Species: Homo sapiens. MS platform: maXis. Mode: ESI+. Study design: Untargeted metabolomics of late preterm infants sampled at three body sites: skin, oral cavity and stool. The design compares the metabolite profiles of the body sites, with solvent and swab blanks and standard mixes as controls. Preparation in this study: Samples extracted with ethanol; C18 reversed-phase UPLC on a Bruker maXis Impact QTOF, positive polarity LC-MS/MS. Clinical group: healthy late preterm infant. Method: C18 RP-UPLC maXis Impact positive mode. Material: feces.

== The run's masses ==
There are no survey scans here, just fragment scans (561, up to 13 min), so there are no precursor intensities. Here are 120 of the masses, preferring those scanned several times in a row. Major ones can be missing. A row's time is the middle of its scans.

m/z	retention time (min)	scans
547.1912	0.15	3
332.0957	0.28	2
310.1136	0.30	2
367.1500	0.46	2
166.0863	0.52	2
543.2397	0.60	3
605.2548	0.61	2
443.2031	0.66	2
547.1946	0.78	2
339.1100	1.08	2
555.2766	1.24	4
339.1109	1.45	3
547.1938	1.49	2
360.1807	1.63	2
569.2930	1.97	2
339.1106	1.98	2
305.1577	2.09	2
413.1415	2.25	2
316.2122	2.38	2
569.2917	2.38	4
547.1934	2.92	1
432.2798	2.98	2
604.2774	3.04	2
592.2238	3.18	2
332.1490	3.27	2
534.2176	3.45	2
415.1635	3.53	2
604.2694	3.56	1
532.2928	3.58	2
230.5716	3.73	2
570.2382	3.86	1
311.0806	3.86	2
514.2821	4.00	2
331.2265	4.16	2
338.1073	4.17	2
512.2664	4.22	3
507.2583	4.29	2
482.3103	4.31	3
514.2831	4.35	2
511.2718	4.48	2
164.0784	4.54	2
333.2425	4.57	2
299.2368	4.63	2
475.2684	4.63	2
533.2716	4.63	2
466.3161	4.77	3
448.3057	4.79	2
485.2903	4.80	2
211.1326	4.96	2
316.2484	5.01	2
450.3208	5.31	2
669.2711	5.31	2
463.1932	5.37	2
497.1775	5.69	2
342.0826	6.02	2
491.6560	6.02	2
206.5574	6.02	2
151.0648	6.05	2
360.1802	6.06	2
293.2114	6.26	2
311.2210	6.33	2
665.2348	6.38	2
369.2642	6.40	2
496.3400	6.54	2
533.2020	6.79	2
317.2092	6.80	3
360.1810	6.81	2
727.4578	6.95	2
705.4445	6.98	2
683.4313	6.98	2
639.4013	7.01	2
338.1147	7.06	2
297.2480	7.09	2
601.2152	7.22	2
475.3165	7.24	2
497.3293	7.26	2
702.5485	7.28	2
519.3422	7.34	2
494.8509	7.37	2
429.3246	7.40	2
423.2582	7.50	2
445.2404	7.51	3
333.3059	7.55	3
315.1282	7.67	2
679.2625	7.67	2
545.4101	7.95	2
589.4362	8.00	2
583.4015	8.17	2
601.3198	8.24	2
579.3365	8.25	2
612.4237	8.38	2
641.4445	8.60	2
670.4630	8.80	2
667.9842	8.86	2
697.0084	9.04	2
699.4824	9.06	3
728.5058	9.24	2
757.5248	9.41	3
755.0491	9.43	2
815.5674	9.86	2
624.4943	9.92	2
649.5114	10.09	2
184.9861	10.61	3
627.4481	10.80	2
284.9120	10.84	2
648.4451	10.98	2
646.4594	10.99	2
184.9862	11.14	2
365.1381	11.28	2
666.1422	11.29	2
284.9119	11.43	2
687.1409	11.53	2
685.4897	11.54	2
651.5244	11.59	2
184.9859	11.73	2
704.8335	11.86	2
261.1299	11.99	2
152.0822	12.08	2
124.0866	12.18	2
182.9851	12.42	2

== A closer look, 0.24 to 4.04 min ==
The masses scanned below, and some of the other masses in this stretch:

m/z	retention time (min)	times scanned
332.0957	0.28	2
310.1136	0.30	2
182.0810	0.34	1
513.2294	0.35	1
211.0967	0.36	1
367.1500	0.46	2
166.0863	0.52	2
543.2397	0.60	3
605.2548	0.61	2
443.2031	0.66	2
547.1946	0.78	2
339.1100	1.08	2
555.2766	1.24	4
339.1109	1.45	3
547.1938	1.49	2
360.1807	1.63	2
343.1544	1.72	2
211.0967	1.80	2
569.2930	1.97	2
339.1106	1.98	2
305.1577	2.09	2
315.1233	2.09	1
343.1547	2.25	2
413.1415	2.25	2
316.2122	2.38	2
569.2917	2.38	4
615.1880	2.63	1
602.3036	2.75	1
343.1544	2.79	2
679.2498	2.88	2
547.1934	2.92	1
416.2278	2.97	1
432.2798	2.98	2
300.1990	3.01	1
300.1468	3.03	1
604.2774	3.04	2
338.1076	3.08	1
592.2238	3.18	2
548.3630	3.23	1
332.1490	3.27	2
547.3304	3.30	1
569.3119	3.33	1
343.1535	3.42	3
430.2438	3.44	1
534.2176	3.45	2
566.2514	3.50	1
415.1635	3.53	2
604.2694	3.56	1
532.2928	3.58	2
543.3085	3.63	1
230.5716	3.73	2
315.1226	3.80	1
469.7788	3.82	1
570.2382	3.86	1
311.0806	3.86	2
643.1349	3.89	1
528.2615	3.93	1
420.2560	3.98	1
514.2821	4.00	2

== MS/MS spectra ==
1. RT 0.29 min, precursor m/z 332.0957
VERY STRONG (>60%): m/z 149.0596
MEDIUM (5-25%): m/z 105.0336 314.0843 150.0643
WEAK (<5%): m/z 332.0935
Likely N-acetylneuraminate, CC(=O)NC1C(O)CC(O)(C(=O)O)OC1C(O)C(O)CO or a close isomer (C11H19NO9, [M+Na]+). This scan alone may not settle the call.
Structure candidates for C11H19NO9 [M+Na]+, most likely first: N-acetylneuraminate, CC(=O)NC1C(O)CC(O)(C(=O)O)OC1C(O)C(O)CO, p=0.43 | Aceneuramic acid, CC(=O)NC(C(O)CC(=O)C(=O)O)C(O)C(O)C(O)CO, p=0.12 | CC(=O)NC(C(O)C(O)CO)C1OC(O)(C(=O)O)CC1O, p=0.05 | CC(=O)NC1C(O)CC(O)(C(=O)O)OC(C(O)CO)C1O, p=0.04 | CC(=O)NC1C(O)CC(O)(OC=O)OC1C(O)C(O)CO, p=0.04 | not listed, p=0.32
Peak formulas, by exact mass: 105.0336 C7H5O+ | 149.0596 C9H9O2+ | 314.0843 C11H17NNaO8+ | 332.0935 C11H19NNaO9+ (precursor)

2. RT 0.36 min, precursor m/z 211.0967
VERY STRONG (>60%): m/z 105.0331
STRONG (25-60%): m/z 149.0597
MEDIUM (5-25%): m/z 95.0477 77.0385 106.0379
Likely 2-(2-Hydroxyethoxy)ethyl benzoate, O=C(OCCOCCO)c1ccccc1 (C11H14O4, [M+H]+). Likely class: Benzene and substituted derivatives.
Structure candidates for C11H14O4 [M+H]+, most likely first: 2-(2-Hydroxyethoxy)ethyl benzoate, O=C(OCCOCCO)c1ccccc1, p=0.75 | not listed, p=0.25
Peak formulas, by exact mass: 77.0385 C6H5+ phenyl | 105.0331 C7H5O+ benzoyl | 149.0597 C9H9O2+ (piece *CCOC(=O)c1ccccc1)

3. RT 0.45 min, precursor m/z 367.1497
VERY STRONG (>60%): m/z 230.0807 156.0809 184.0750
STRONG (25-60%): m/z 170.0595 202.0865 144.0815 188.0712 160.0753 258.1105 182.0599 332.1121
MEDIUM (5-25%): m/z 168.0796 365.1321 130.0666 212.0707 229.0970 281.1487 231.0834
Ion C17H23N2O7+; neutral C17H22N2O7, RDBE 8; structure open.
Peak formulas, by exact mass: 144.0815 C10H10N+ | 156.0809 C11H10N+ | 160.0753 C10H10NO+ | 168.0796 C12H10N+ | 170.0595 C11H8NO+ | 182.0599 C12H8NO+ | 184.0750 C12H10NO+ | 188.0712 C11H10NO2+ | 202.0865 C12H12NO2+ | 229.0970 C13H13N2O2+ | 230.0807 C13H12NO3+ | 281.1487 C14H21N2O4+ | 332.1121 C17H18NO6+

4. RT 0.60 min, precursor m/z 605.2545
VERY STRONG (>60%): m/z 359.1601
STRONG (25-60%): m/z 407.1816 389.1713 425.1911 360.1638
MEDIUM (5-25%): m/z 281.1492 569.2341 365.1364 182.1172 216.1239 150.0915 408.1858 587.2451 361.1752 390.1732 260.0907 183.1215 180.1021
Ion C26H41N2O14+, likely [M+H]+ of C26H40N2O14; structure open.

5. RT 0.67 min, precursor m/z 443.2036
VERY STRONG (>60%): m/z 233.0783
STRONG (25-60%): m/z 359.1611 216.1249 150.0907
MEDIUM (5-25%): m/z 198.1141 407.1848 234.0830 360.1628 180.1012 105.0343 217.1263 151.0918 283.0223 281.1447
Ion formula probably C20H31N2O9+. This scan alone may not settle the call.

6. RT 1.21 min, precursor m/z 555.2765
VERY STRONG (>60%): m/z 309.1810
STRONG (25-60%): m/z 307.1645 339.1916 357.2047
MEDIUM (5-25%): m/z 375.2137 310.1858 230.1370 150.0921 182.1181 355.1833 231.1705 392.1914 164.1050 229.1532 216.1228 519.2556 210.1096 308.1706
Neutral losses: C6H12O6 to 375.2137, C12H20O10 to 231.1705.

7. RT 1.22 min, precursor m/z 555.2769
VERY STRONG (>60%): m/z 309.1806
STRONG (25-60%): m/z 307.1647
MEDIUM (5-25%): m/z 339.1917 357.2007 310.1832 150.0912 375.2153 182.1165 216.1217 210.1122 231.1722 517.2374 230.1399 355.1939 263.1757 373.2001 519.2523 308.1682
Neutral losses: C12H20O10 to 231.1722. Fragments with one fitting formula: 150.0912 C9H12NO+.

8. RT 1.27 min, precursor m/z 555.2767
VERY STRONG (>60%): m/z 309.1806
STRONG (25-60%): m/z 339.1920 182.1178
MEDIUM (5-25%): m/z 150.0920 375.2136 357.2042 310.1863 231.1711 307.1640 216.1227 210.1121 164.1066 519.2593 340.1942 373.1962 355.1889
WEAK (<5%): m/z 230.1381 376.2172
Neutral losses: C6H12O6 to 375.2136, C12H20O10 to 231.1711. Fragments with one fitting formula: 164.1066 C10H14NO+.

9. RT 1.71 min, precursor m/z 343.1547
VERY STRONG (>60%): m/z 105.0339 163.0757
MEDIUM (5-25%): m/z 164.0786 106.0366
Tentatively Di(propylene glycol) dibenzoate, CC(COCC(C)OC(=O)c1ccccc1)OC(=O)c1ccccc1 (C20H22O5, [M+H]+).
Structure candidates for C20H22O5 [M+H]+, most likely first: Di(propylene glycol) dibenzoate, CC(COCC(C)OC(=O)c1ccccc1)OC(=O)c1ccccc1, p=0.61 | 2-(2-benzoyloxypropoxy)propyl benzoate, CC(COC(=O)c1ccccc1)OCC(C)OC(=O)c1ccccc1, p=0.11 | 3-(3-benzoyloxypropoxy)propyl benzoate, O=C(OCCCOCCCOC(=O)c1ccccc1)c1ccccc1, p=0.10 | 2-(1-benzoyloxypropan-2-yloxy)propyl benzoate, CC(COC(=O)c1ccccc1)OC(C)COC(=O)c1ccccc1, p=0.09 | not listed, p=0.09
Peak formulas, by exact mass: 105.0339 C7H5O+ | 163.0757 C10H11O2+

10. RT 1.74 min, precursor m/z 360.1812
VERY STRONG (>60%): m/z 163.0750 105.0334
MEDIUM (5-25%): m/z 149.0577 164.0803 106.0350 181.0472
Tentatively Di(propylene glycol) dibenzoate, CC(COCC(C)OC(=O)c1ccccc1)OC(=O)c1ccccc1 (C20H22O5, [M+NH4]+). Likely class: Benzene and substituted derivatives.
Structure candidates for C20H22O5 [M+NH4]+, most likely first: Di(propylene glycol) dibenzoate, CC(COCC(C)OC(=O)c1ccccc1)OC(=O)c1ccccc1, p=0.63 | 2-(2-benzoyloxypropoxy)propyl benzoate, CC(COC(=O)c1ccccc1)OCC(C)OC(=O)c1ccccc1, p=0.14 | 2-(1-benzoyloxypropan-2-yloxy)propyl benzoate, CC(COC(=O)c1ccccc1)OC(C)COC(=O)c1ccccc1, p=0.06 | 3-(3-benzoyloxypropoxy)propyl benzoate, O=C(OCCCOCCCOC(=O)c1ccccc1)c1ccccc1, p=0.04 | not listed, p=0.13
Peak formulas, by exact mass: 105.0334 C7H5O+ | 163.0750 C10H11O2+

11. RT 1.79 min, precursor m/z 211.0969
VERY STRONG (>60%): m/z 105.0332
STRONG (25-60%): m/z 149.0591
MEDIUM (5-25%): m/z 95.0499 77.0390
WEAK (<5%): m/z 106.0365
Likely 2-(2-Hydroxyethoxy)ethyl benzoate, O=C(OCCOCCO)c1ccccc1 (C11H14O4, [M+H]+). Likely class: Benzene and substituted derivatives.
Structure candidates for C11H14O4 [M+H]+, most likely first: 2-(2-Hydroxyethoxy)ethyl benzoate, O=C(OCCOCCO)c1ccccc1, p=0.75 | not listed, p=0.25
Peak formulas, by exact mass: 77.0390 C6H5+ phenyl | 95.0499 C6H7O+ | 105.0332 C7H5O+ benzoyl | 149.0591 C9H9O2+ (piece *CCOC(=O)c1ccccc1)

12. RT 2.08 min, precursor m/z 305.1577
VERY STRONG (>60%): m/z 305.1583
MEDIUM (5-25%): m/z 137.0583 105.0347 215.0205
Ion formula probably C12H26NaO7+. Another ion of the same compound would help confirm this.

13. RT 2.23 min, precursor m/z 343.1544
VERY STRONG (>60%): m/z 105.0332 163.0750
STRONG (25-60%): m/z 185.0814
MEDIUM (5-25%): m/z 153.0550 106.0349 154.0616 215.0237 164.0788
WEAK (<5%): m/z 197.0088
Tentatively Di(propylene glycol) dibenzoate, CC(COCC(C)OC(=O)c1ccccc1)OC(=O)c1ccccc1 (C20H22O5, [M+H]+). Likely class: Benzene and substituted derivatives.
Structure candidates for C20H22O5 [M+H]+, most likely first: Di(propylene glycol) dibenzoate, CC(COCC(C)OC(=O)c1ccccc1)OC(=O)c1ccccc1, p=0.59 | 2-(2-benzoyloxypropoxy)propyl benzoate, CC(COC(=O)c1ccccc1)OCC(C)OC(=O)c1ccccc1, p=0.11 | 3-(3-benzoyloxypropoxy)propyl benzoate, O=C(OCCCOCCCOC(=O)c1ccccc1)c1ccccc1, p=0.10 | 2-(1-benzoyloxypropan-2-yloxy)propyl benzoate, CC(COC(=O)c1ccccc1)OC(C)COC(=O)c1ccccc1, p=0.09 | not listed, p=0.11
Peak formulas, by exact mass: 105.0332 C7H5O+ | 153.0550 C8H9O3+ | 163.0750 C10H11O2+ | 185.0814 C9H13O4+

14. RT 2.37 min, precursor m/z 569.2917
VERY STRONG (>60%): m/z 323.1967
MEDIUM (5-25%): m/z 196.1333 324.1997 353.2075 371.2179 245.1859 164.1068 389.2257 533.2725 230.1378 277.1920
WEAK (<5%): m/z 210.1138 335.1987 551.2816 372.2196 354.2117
Neutral losses: C12H20O10 to 245.1859. Fragments with one fitting formula: 164.1068 C10H14NO+.

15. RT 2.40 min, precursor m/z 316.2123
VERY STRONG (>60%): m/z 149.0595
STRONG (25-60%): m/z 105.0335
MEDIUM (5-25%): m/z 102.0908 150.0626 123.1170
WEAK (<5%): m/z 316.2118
Ion C16H30NO5+, likely [M+H]+ of C16H29NO5; structure open. This scan alone may not settle the call.
Peak formulas, by exact mass: 102.0908 C5H12NO+ | 105.0335 C7H5O+ | 123.1170 C9H15+ | 149.0595 C9H9O2+ | 316.2118 C16H30NO5+ (precursor)

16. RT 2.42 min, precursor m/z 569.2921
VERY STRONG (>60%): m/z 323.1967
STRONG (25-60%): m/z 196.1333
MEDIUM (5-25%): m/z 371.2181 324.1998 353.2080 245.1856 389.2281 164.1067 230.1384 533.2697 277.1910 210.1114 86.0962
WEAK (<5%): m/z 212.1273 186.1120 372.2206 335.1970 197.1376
Neutral losses: C6H12O6 to 389.2281, C12H20O10 to 245.1856. Fragments with one fitting formula: 164.1067 C10H14NO+, 86.0962 C5H12N+.

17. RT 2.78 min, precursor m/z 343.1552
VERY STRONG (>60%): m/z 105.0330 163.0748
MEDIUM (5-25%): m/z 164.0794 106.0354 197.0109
Tentatively Di(propylene glycol) dibenzoate, CC(COCC(C)OC(=O)c1ccccc1)OC(=O)c1ccccc1 (C20H22O5, [M+H]+). Likely class: Benzene and substituted derivatives.
Structure candidates for C20H22O5 [M+H]+, most likely first: Di(propylene glycol) dibenzoate, CC(COCC(C)OC(=O)c1ccccc1)OC(=O)c1ccccc1, p=0.61 | 2-(2-benzoyloxypropoxy)propyl benzoate, CC(COC(=O)c1ccccc1)OCC(C)OC(=O)c1ccccc1, p=0.11 | 3-(3-benzoyloxypropoxy)propyl benzoate, O=C(OCCCOCCCOC(=O)c1ccccc1)c1ccccc1, p=0.10 | 2-(1-benzoyloxypropan-2-yloxy)propyl benzoate, CC(COC(=O)c1ccccc1)OC(C)COC(=O)c1ccccc1, p=0.09 | not listed, p=0.09
Peak formulas, by exact mass: 105.0330 C7H5O+ | 163.0748 C10H11O2+

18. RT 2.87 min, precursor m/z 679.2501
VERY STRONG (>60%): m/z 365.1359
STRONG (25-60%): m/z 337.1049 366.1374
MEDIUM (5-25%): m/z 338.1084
Formula candidates: C33H44O13P+, score 0.29; C38H40NaO10+, score 0.27.

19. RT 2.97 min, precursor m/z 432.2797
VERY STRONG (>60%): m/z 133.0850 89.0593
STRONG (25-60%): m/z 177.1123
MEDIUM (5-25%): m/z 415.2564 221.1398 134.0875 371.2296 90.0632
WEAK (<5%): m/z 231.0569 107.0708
Likely Nonaethylene glycol, OCCOCCOCCOCCOCCOCCOCCOCCOCCO (C18H38O10, [M+NH4]+). Likely class: Organooxygen compounds.
Structure candidates for C18H38O10 [M+NH4]+, most likely first: Nonaethylene glycol, OCCOCCOCCOCCOCCOCCOCCOCCOCCO, p=0.87 | not listed, p=0.13
Peak formulas, by exact mass: 89.0593 C4H9O2+ (piece *CCOCCO) | 107.0708 C4H11O3+ (piece *OCCOCCO) | 133.0850 C6H13O3+ (piece *CCOCCOCCO) | 177.1123 C8H17O4+ (piece *CCOCCOCCOCCO)

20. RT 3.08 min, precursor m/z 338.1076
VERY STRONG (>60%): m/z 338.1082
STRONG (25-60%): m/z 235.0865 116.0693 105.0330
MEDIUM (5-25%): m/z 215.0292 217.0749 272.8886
Ion formula probably C18H18NaO5+. What was isolated is the M+1 isotope of that ion.

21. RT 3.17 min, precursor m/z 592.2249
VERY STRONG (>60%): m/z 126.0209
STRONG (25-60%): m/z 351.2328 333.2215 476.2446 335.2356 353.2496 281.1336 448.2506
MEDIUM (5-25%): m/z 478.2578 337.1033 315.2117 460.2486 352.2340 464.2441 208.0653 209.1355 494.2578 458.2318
Ion formula probably C26H42NO10S2+. Likely class: Steroids and steroid derivatives.
Peak formulas, by exact mass: 126.0209 C2H8NO3S+ | 209.1355 C13H21S+ | 333.2215 C24H29O+ | 335.2356 C24H31O+ | 353.2496 C21H37O2S+ | 448.2506 C25H38NO4S+ | 458.2318 C23H38O7S+• | 460.2486 C23H40O7S+• | 464.2441 C25H38NO5S+ | 476.2446 C23H40O8S+• | 494.2578 C26H40NO6S+

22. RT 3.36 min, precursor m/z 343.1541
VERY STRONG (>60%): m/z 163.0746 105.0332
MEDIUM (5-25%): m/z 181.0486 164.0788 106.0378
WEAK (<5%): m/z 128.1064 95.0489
Tentatively Di(propylene glycol) dibenzoate, CC(COCC(C)OC(=O)c1ccccc1)OC(=O)c1ccccc1 (C20H22O5, [M+H]+). Likely class: Benzene and substituted derivatives.
Structure candidates for C20H22O5 [M+H]+, most likely first: Di(propylene glycol) dibenzoate, CC(COCC(C)OC(=O)c1ccccc1)OC(=O)c1ccccc1, p=0.60 | 2-(2-benzoyloxypropoxy)propyl benzoate, CC(COC(=O)c1ccccc1)OCC(C)OC(=O)c1ccccc1, p=0.11 | 3-(3-benzoyloxypropoxy)propyl benzoate, O=C(OCCCOCCCOC(=O)c1ccccc1)c1ccccc1, p=0.10 | 2-(1-benzoyloxypropan-2-yloxy)propyl benzoate, CC(COC(=O)c1ccccc1)OC(C)COC(=O)c1ccccc1, p=0.09 | not listed, p=0.10
Peak formulas, by exact mass: 95.0489 C6H7O+ | 105.0332 C7H5O+ | 163.0746 C10H11O2+ | 181.0486 C9H9O4+

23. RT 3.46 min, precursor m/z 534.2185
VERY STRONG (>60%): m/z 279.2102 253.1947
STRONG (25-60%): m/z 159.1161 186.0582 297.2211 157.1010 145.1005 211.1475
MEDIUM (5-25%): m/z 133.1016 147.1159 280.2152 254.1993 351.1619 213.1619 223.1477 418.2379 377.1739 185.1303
Fragments with one fitting formula: 159.1161 C12H15+, 157.1010 C12H13+, 147.1159 C11H15+, 145.1005 C11H13+, 133.1016 C10H13+.

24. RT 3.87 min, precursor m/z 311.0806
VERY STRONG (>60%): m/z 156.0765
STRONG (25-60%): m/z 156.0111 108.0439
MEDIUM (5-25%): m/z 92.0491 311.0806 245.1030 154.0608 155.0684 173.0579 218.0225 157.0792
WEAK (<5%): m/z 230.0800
Likely Sulfadimethoxine, COc1cc(NS(=O)(=O)c2ccc(N)cc2)nc(OC)n1 (C12H14N4O4S, [M+H]+). Likely class: Benzene and substituted derivatives.
Structure candidates for C12H14N4O4S [M+H]+, most likely first: Sulfadimethoxine, COc1cc(NS(=O)(=O)c2ccc(N)cc2)nc(OC)n1, p=0.79 | sulphamoprine, COc1cc(OC)nc(NS(=O)(=O)c2ccc(N)cc2)n1, p=0.09 | Sulfadoxine, COc1ncnc(NS(=O)(=O)c2ccc(N)cc2)c1OC, p=0.05 | not listed, p=0.07
Peak formulas, by exact mass: 92.0491 C6H6N+ (piece *c1ccc(N)cc1) | 108.0439 C6H6NO+ | 154.0608 C6H8N3O2+ (piece *Nc1cc(OC)nc(OC)n1) | 156.0111 C6H6NO2S+ (piece *S(=O)(=O)c1ccc(N)cc1) | 156.0765 C6H10N3O2+ (piece *Nc1cc(OC)nc(OC)n1) | 218.0225 C6H8N3O4S+ (piece *S(=O)(=O)Nc1cc(OC)nc(OC)n1) | 245.1030 C12H13N4O2+ | 311.0806 C12H15N4O4S+ (precursor)

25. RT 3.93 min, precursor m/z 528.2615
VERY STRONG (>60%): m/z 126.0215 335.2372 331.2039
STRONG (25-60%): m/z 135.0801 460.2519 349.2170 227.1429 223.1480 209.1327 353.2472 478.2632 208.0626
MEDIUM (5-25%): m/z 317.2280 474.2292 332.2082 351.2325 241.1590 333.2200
Ion C26H42NO8S+, likely [M+H]+ of C26H41NO8S; structure open.
Peak formulas, by exact mass: 126.0215 C2H8NO3S+ | 135.0801 C9H11O+ | 208.0626 C7H14NO4S+ | 209.1327 C16H17+ | 223.1480 C17H19+ | 227.1429 C16H19O+ | 241.1590 C17H21O+ | 317.2280 C21H33S+ | 331.2039 C24H27O+ | 333.2200 C24H29O+ | 335.2372 C24H31O+ | 349.2170 C24H29O2+ | 351.2325 C24H31O2+ | 353.2472 C24H33O2+ | 474.2292 C26H36NO5S+

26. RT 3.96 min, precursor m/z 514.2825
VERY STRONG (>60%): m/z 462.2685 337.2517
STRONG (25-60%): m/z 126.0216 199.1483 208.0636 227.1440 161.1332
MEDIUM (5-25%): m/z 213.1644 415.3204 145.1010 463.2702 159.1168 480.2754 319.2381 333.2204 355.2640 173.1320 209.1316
Ion formula C26H44NO7S+; adduct and structure open. Likely class: Steroids and steroid derivatives.
Peak formulas, by exact mass: 126.0216 C2H8NO3S+ | 145.1010 C11H13+ | 159.1168 C12H15+ | 161.1332 C12H17+ | 173.1320 C13H17+ | 199.1483 C15H19+ | 208.0636 C7H14NO4S+ | 209.1316 C16H17+ | 333.2204 C24H29O+ | 337.2517 C24H33O+ | 355.2640 C24H35O2+

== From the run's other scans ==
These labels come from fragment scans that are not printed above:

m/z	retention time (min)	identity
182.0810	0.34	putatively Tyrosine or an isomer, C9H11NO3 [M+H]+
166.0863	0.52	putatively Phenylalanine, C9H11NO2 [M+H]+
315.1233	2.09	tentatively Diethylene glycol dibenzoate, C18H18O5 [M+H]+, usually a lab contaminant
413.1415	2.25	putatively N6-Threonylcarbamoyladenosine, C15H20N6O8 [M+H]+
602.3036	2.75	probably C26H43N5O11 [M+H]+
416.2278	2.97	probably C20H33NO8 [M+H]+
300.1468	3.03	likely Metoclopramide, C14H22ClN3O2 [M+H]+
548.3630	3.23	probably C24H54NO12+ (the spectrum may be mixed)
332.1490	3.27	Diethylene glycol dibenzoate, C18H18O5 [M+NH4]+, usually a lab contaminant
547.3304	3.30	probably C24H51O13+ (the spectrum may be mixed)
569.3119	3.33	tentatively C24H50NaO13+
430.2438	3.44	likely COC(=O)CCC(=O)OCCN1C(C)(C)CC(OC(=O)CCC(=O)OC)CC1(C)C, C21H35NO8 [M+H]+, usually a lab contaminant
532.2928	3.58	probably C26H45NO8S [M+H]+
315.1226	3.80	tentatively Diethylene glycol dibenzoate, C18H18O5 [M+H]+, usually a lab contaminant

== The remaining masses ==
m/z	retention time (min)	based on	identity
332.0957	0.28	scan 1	likely N-acetylneuraminate or an isomer, C11H19NO9 [M+Na]+
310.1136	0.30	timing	probably [M+H]+ of the molecule that gives 332.0957 (likely N-acetylneuraminate or an isomer)
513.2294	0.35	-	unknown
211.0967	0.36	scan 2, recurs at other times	likely 2-(2-Hydroxyethoxy)ethyl benzoate, C11H14O4 [M+H]+, usually a lab contaminant (perhaps background, or a peak's tail)
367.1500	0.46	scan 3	C17H23N2O7+
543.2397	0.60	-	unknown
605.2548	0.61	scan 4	probably C26H40N2O14 [M+H]+
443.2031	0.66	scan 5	tentatively C20H31N2O9+
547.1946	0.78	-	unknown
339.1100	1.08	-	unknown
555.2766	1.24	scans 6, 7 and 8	unknown
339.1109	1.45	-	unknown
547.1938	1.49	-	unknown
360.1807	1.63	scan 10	tentatively Di(propylene glycol) dibenzoate, C20H22O5 [M+NH4]+, usually a lab contaminant
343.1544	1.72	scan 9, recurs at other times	tentatively Di(propylene glycol) dibenzoate, C20H22O5 [M+H]+, usually a lab contaminant (perhaps background, or a peak's tail)
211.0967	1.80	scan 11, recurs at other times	likely 2-(2-Hydroxyethoxy)ethyl benzoate, C11H14O4 [M+H]+, usually a lab contaminant (perhaps background, or a peak's tail)
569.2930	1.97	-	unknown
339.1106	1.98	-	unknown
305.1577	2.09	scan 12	tentatively C12H26NaO7+
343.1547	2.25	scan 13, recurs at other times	tentatively Di(propylene glycol) dibenzoate, C20H22O5 [M+H]+, usually a lab contaminant (perhaps background, or a peak's tail)
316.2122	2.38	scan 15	probably C16H29NO5 [M+H]+
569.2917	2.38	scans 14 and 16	unknown
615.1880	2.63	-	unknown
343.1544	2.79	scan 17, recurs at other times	tentatively Di(propylene glycol) dibenzoate, C20H22O5 [M+H]+, usually a lab contaminant (perhaps background, or a peak's tail)
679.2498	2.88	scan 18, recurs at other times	unknown (perhaps background, or a peak's tail)
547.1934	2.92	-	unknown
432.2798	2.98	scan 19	likely Nonaethylene glycol, C18H38O10 [M+NH4]+, usually a lab contaminant
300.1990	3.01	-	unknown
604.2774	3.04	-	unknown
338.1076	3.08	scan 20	perhaps an isotope peak of C18H18NaO5+
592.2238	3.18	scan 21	tentatively C26H42NO10S2+
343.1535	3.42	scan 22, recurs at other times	tentatively Di(propylene glycol) dibenzoate, C20H22O5 [M+H]+, usually a lab contaminant (perhaps background, or a peak's tail)
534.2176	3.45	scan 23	unknown
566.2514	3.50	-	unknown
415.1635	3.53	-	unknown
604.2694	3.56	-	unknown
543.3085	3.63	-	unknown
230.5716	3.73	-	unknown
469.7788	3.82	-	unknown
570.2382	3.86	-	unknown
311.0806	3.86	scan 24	likely Sulfadimethoxine, C12H14N4O4S [M+H]+, often an added standard
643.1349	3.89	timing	probably [2M+Na]+ of the molecule that gives 311.0806 (likely Sulfadimethoxine), often an added standard
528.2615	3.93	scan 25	probably C26H41NO8S [M+H]+
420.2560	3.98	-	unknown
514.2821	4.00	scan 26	C26H44NO7S+

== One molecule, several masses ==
- At 0.28 min, 2 masses probably come from one molecule, likely N-acetylneuraminate or an isomer (C11H19NO9): 332.0957 [M+Na]+ and 310.1136 [M+H]+.
- At 3.86 min, 2 masses probably come from one molecule, likely Sulfadimethoxine (C12H14N4O4S), often an added standard: 311.0806 [M+H]+ and 643.1349 [2M+Na]+.